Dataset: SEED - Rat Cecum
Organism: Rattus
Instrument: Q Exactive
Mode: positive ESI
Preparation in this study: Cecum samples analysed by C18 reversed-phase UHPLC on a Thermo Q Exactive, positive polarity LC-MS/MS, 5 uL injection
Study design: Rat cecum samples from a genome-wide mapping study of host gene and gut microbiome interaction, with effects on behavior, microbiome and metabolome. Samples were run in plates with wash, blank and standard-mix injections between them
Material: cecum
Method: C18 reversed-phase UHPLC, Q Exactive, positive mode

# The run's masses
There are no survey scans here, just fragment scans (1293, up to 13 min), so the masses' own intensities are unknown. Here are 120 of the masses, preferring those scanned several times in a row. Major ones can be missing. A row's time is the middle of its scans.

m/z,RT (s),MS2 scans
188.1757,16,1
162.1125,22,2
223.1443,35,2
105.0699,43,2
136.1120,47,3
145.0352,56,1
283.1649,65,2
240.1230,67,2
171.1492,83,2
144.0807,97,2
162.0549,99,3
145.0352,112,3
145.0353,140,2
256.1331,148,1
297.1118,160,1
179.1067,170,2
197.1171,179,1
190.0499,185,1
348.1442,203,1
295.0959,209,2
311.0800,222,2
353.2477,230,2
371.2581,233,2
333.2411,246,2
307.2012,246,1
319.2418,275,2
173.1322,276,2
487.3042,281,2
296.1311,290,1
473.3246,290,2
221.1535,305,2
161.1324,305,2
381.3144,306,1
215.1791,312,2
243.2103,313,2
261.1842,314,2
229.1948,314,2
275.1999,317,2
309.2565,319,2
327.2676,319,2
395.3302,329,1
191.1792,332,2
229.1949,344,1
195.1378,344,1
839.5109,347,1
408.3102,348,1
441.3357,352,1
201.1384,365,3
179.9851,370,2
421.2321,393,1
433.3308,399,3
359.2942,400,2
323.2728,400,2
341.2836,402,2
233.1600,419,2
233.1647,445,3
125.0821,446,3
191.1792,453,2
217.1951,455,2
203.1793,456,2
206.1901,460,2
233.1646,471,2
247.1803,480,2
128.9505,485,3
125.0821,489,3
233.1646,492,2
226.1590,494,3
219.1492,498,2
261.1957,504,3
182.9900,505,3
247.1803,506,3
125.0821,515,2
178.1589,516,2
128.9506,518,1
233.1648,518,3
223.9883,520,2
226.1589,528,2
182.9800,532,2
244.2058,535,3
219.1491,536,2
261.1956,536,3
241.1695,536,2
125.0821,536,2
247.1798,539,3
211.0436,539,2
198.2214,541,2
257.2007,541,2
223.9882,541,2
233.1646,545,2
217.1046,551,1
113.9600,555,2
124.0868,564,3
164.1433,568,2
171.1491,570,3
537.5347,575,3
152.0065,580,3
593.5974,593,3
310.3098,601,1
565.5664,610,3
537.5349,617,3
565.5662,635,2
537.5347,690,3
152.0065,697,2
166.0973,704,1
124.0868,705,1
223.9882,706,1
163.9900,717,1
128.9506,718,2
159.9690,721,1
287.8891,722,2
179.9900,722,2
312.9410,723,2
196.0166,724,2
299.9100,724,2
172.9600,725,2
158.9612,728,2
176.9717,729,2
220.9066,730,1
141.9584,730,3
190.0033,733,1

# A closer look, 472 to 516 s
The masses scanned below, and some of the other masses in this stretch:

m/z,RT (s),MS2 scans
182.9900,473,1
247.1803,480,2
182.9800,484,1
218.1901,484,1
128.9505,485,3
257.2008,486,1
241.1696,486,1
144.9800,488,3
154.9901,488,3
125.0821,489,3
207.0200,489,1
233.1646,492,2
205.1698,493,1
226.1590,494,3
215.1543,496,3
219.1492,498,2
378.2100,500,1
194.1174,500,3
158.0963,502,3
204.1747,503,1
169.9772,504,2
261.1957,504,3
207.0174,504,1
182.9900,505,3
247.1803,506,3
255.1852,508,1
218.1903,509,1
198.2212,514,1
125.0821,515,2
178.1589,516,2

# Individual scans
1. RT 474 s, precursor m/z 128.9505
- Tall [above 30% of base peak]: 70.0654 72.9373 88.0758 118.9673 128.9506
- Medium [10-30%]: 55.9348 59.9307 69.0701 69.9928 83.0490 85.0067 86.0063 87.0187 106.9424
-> Probably not a sample metabolite as such: iron adduct ion, FeC2H3NO2+. A better scan would help confirm this. Confidence 0.95.

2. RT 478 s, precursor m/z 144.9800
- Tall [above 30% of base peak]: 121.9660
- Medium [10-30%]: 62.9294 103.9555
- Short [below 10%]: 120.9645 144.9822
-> Likely inorganic or metal-containing ion. A better scan would help confirm this. Confidence 0.78.

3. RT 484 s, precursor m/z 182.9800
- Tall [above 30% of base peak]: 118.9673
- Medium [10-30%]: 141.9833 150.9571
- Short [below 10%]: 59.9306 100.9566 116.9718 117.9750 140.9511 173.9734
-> Likely inorganic or metal-containing ion. Confidence 0.80.

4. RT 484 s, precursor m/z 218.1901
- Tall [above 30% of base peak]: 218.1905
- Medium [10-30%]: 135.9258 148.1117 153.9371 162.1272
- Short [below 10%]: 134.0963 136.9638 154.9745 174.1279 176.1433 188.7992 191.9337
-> Tentative composition C15H24N+.

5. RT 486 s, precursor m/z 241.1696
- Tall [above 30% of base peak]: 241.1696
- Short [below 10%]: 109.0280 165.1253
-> Tentative composition C16H21N2+. A better scan would help confirm this.

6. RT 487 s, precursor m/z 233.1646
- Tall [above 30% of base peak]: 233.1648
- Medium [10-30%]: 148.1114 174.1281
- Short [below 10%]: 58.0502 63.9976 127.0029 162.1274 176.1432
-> C14H21N2O+; most likely C14H20N2O as [M+H]+. No structure assigned. Confidence 0.78.
Fragment ions: 233.1648 = precursor; 176.1432 = C12H18N+; 174.1281 = C12H16N+; 162.1274 = C11H16N+; 148.1114 = C10H14N+

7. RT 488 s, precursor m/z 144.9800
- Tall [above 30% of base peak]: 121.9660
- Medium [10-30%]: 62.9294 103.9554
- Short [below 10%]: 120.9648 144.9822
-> Likely inorganic or metal-containing ion. A better scan would help confirm this. Confidence 0.78.

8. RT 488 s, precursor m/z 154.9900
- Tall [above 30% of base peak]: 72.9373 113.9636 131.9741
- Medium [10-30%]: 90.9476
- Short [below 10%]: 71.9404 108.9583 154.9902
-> Likely inorganic or metal-containing ion. Confidence 0.80.

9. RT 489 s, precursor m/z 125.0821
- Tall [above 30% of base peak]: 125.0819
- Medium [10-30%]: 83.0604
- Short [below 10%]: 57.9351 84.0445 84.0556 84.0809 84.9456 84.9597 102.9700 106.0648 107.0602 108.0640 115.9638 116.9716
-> Tentative composition C5H9N4+.

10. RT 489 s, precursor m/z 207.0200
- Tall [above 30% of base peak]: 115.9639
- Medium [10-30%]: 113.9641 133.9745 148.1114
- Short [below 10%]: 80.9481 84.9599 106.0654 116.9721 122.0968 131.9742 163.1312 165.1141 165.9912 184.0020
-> Likely inorganic or metal-containing ion. A better scan would help confirm this. Confidence 0.78.

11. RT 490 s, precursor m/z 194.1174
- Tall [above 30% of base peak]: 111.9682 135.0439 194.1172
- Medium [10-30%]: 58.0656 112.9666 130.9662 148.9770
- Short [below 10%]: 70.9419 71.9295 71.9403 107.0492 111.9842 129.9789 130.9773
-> C11H16NO2+; most likely C11H16NO2 as [M]+. No structure assigned.

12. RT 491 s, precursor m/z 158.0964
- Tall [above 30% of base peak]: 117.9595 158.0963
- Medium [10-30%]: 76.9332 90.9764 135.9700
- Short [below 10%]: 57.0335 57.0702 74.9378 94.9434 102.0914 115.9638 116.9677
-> Likely inorganic or metal-containing ion. Confidence 0.80.

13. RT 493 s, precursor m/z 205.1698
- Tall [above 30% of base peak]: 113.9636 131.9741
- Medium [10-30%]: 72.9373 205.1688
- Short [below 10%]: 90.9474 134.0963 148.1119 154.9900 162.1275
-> Tentative composition C13H21N2+. The call may need more than this one scan. Some main peaks are unassigned, so the spectrum may be mixed.

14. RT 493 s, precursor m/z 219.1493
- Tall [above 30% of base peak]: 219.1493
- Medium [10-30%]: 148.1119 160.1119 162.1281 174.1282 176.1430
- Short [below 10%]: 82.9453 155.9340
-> C13H19N2O+; most likely C13H18N2O as [M+H]+. No structure assigned. Confidence 0.83.
Fragment ions: 219.1493 = precursor; 176.1430 = C12H18N+; 174.1282 = C12H16N+; 162.1281 = C11H16N+; 160.1119 = C11H14N+; 148.1119 = C10H14N+

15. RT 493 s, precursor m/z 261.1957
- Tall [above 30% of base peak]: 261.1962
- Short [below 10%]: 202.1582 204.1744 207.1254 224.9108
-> C16H25N2O+; most likely C16H24N2O as [M+H]+. No structure assigned. Confidence 0.88.
Fragment ions: 261.1962 = precursor; 204.1744 = C14H22N+; 202.1582 = C14H20N+

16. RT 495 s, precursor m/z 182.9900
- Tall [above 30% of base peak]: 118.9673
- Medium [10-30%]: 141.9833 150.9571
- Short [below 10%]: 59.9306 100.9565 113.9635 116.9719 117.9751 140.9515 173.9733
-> Likely inorganic or metal-containing ion. Confidence 0.80.

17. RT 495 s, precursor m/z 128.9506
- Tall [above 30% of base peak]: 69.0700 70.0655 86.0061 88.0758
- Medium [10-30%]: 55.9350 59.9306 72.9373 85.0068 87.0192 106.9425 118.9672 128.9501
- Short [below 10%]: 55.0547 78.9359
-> Likely inorganic or metal-containing ion. A better scan would help confirm this. Confidence 0.78.

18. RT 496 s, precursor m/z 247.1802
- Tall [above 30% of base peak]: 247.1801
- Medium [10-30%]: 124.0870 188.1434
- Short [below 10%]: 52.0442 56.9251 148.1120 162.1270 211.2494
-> Tentative composition C15H23N2O+. A better scan would help confirm this.

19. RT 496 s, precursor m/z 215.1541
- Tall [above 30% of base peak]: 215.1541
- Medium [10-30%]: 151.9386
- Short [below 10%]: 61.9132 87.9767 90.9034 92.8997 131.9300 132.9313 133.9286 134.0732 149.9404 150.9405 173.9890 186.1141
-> Likely inorganic or metal-containing ion. Confidence 0.80.

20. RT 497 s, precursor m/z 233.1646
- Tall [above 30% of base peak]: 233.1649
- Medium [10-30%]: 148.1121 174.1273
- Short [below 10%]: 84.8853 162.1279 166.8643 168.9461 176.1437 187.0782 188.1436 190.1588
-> C14H21N2O+; most likely C14H20N2O as [M+H]+. No structure assigned. Confidence 0.80.
Fragment ions: 233.1649 = precursor; 190.1588 = C13H20N+; 188.1436 = C13H18N+; 176.1437 = C12H18N+; 174.1273 = C12H16N+; 162.1279 = C11H16N+; 148.1121 = C10H14N+

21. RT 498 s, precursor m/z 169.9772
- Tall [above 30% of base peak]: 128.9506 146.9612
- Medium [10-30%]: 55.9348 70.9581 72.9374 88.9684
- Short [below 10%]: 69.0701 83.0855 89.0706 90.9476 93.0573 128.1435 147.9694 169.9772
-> Likely inorganic or metal-containing ion. Confidence 0.80.

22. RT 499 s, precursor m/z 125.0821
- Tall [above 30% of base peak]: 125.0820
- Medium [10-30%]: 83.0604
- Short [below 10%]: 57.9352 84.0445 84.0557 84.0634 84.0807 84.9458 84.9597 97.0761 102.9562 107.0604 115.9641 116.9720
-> Tentative composition C5H9N4+.

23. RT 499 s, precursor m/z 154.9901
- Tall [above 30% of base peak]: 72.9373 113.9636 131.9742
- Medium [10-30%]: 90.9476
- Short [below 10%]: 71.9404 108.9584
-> Likely inorganic or metal-containing ion. Confidence 0.80.

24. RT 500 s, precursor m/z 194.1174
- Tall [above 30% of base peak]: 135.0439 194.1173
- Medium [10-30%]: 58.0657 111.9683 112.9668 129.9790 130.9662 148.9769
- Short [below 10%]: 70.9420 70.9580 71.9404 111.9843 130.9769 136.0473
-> C11H16NO2+; most likely C11H16NO2 as [M]+. No structure assigned.

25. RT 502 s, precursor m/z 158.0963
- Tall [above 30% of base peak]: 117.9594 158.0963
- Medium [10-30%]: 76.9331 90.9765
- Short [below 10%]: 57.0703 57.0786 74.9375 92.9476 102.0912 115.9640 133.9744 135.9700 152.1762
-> Likely inorganic or metal-containing ion. Confidence 0.80.

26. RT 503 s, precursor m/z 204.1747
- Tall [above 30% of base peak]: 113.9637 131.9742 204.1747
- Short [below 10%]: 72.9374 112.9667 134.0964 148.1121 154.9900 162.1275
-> Composition C14H22N+; not identified further. This ion alone may not settle the call. Some main peaks are unassigned, so the spectrum may be mixed.

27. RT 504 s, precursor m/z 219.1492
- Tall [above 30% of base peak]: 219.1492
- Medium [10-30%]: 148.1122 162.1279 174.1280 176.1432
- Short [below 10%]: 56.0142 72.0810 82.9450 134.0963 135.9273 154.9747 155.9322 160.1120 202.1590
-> C13H19N2O+; most likely C13H18N2O as [M+H]+. No structure assigned. Confidence 0.85.
Fragment ions: 219.1492 = precursor; 176.1432 = C12H18N+; 174.1280 = C12H16N+; 162.1279 = C11H16N+; 160.1120 = C11H14N+; 148.1122 = C10H14N+; 134.0963 = C9H12N+; 72.0810 = C4H10N+

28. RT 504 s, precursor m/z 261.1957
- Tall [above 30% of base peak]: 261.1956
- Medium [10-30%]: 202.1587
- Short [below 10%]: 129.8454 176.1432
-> C16H25N2O+; most likely C16H24N2O as [M+H]+. No structure assigned. Confidence 0.73.
Fragment ions: 261.1956 = precursor; 202.1587 = C14H20N+; 176.1432 = C12H18N+

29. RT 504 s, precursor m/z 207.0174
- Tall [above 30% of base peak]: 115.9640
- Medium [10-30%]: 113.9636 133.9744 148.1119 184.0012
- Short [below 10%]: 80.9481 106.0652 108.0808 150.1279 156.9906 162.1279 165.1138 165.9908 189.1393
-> Likely inorganic or metal-containing ion. Confidence 0.80.

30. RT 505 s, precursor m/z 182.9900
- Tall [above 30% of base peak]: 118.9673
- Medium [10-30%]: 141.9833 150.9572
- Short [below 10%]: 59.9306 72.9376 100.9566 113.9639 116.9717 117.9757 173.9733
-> Likely inorganic or metal-containing ion. Confidence 0.80.

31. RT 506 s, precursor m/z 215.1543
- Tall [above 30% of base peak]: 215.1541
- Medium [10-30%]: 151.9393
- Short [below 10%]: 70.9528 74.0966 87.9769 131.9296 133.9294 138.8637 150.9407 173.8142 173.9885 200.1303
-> Likely inorganic or metal-containing ion. Confidence 0.80.

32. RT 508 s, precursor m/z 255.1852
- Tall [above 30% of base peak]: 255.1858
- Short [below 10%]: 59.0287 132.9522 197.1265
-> Tentative composition C17H23N2+.

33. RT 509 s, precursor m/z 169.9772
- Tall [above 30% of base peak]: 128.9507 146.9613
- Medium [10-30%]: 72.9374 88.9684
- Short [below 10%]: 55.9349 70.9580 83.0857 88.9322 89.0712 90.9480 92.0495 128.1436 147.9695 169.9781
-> Likely inorganic or metal-containing ion. Confidence 0.80.

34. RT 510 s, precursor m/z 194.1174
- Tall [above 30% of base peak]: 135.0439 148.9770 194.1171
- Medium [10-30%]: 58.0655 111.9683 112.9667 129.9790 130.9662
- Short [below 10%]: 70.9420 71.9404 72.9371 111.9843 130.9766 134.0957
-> C11H16NO2+; most likely C11H16NO2 as [M]+. No structure assigned.

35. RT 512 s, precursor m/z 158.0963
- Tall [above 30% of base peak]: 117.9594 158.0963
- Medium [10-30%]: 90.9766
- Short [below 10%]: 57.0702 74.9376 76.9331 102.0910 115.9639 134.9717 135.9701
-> Likely inorganic or metal-containing ion. Confidence 0.80.

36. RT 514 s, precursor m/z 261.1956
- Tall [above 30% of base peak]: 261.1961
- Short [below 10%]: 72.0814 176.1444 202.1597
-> C16H25N2O+; most likely C16H24N2O as [M+H]+. No structure assigned. A better scan would help confirm this. Confidence 0.78.
Fragment ions: 261.1961 = precursor; 202.1597 = C14H20N+; 72.0814 = C4H10N+

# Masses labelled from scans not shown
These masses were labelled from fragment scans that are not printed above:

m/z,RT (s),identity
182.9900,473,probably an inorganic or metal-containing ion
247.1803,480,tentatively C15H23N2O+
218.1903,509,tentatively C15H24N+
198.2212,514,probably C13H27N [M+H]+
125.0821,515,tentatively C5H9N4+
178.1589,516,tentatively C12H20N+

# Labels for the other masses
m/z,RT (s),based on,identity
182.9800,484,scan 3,probably an inorganic or metal-containing ion
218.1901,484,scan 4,tentatively C15H24N+
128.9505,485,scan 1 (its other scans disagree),probably an iron adduct ion
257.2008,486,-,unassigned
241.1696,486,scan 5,tentatively C16H21N2+
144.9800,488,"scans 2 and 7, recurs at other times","probably an inorganic or metal-containing ion (perhaps background, or a peak's tail)"
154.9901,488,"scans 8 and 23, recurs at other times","probably an inorganic or metal-containing ion (perhaps background, or a peak's tail)"
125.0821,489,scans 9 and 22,tentatively C5H9N4+
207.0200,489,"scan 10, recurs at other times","probably an inorganic or metal-containing ion (perhaps background, or a peak's tail)"
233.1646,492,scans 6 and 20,probably C14H20N2O [M+H]+
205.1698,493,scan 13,tentatively C13H21N2+ (the spectrum may be mixed)
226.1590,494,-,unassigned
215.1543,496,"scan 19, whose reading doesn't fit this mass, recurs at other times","unassigned (perhaps background, or a peak's tail)"
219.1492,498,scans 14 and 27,probably C13H18N2O [M+H]+
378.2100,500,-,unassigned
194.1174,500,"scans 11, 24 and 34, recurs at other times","probably C11H16NO2 [M]+ (perhaps background, or a peak's tail)"
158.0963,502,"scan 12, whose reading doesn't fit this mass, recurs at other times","unassigned (perhaps background, or a peak's tail)"
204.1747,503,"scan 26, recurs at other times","probably C14H22N+ (the spectrum may be mixed) (perhaps background, or a peak's tail)"
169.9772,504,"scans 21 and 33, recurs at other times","probably an inorganic or metal-containing ion (perhaps background, or a peak's tail)"
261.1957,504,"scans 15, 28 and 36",probably C16H24N2O [M+H]+
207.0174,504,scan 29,probably an inorganic or metal-containing ion
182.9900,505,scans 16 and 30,probably an inorganic or metal-containing ion
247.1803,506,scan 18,tentatively C15H23N2O+
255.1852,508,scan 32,tentatively C17H23N2+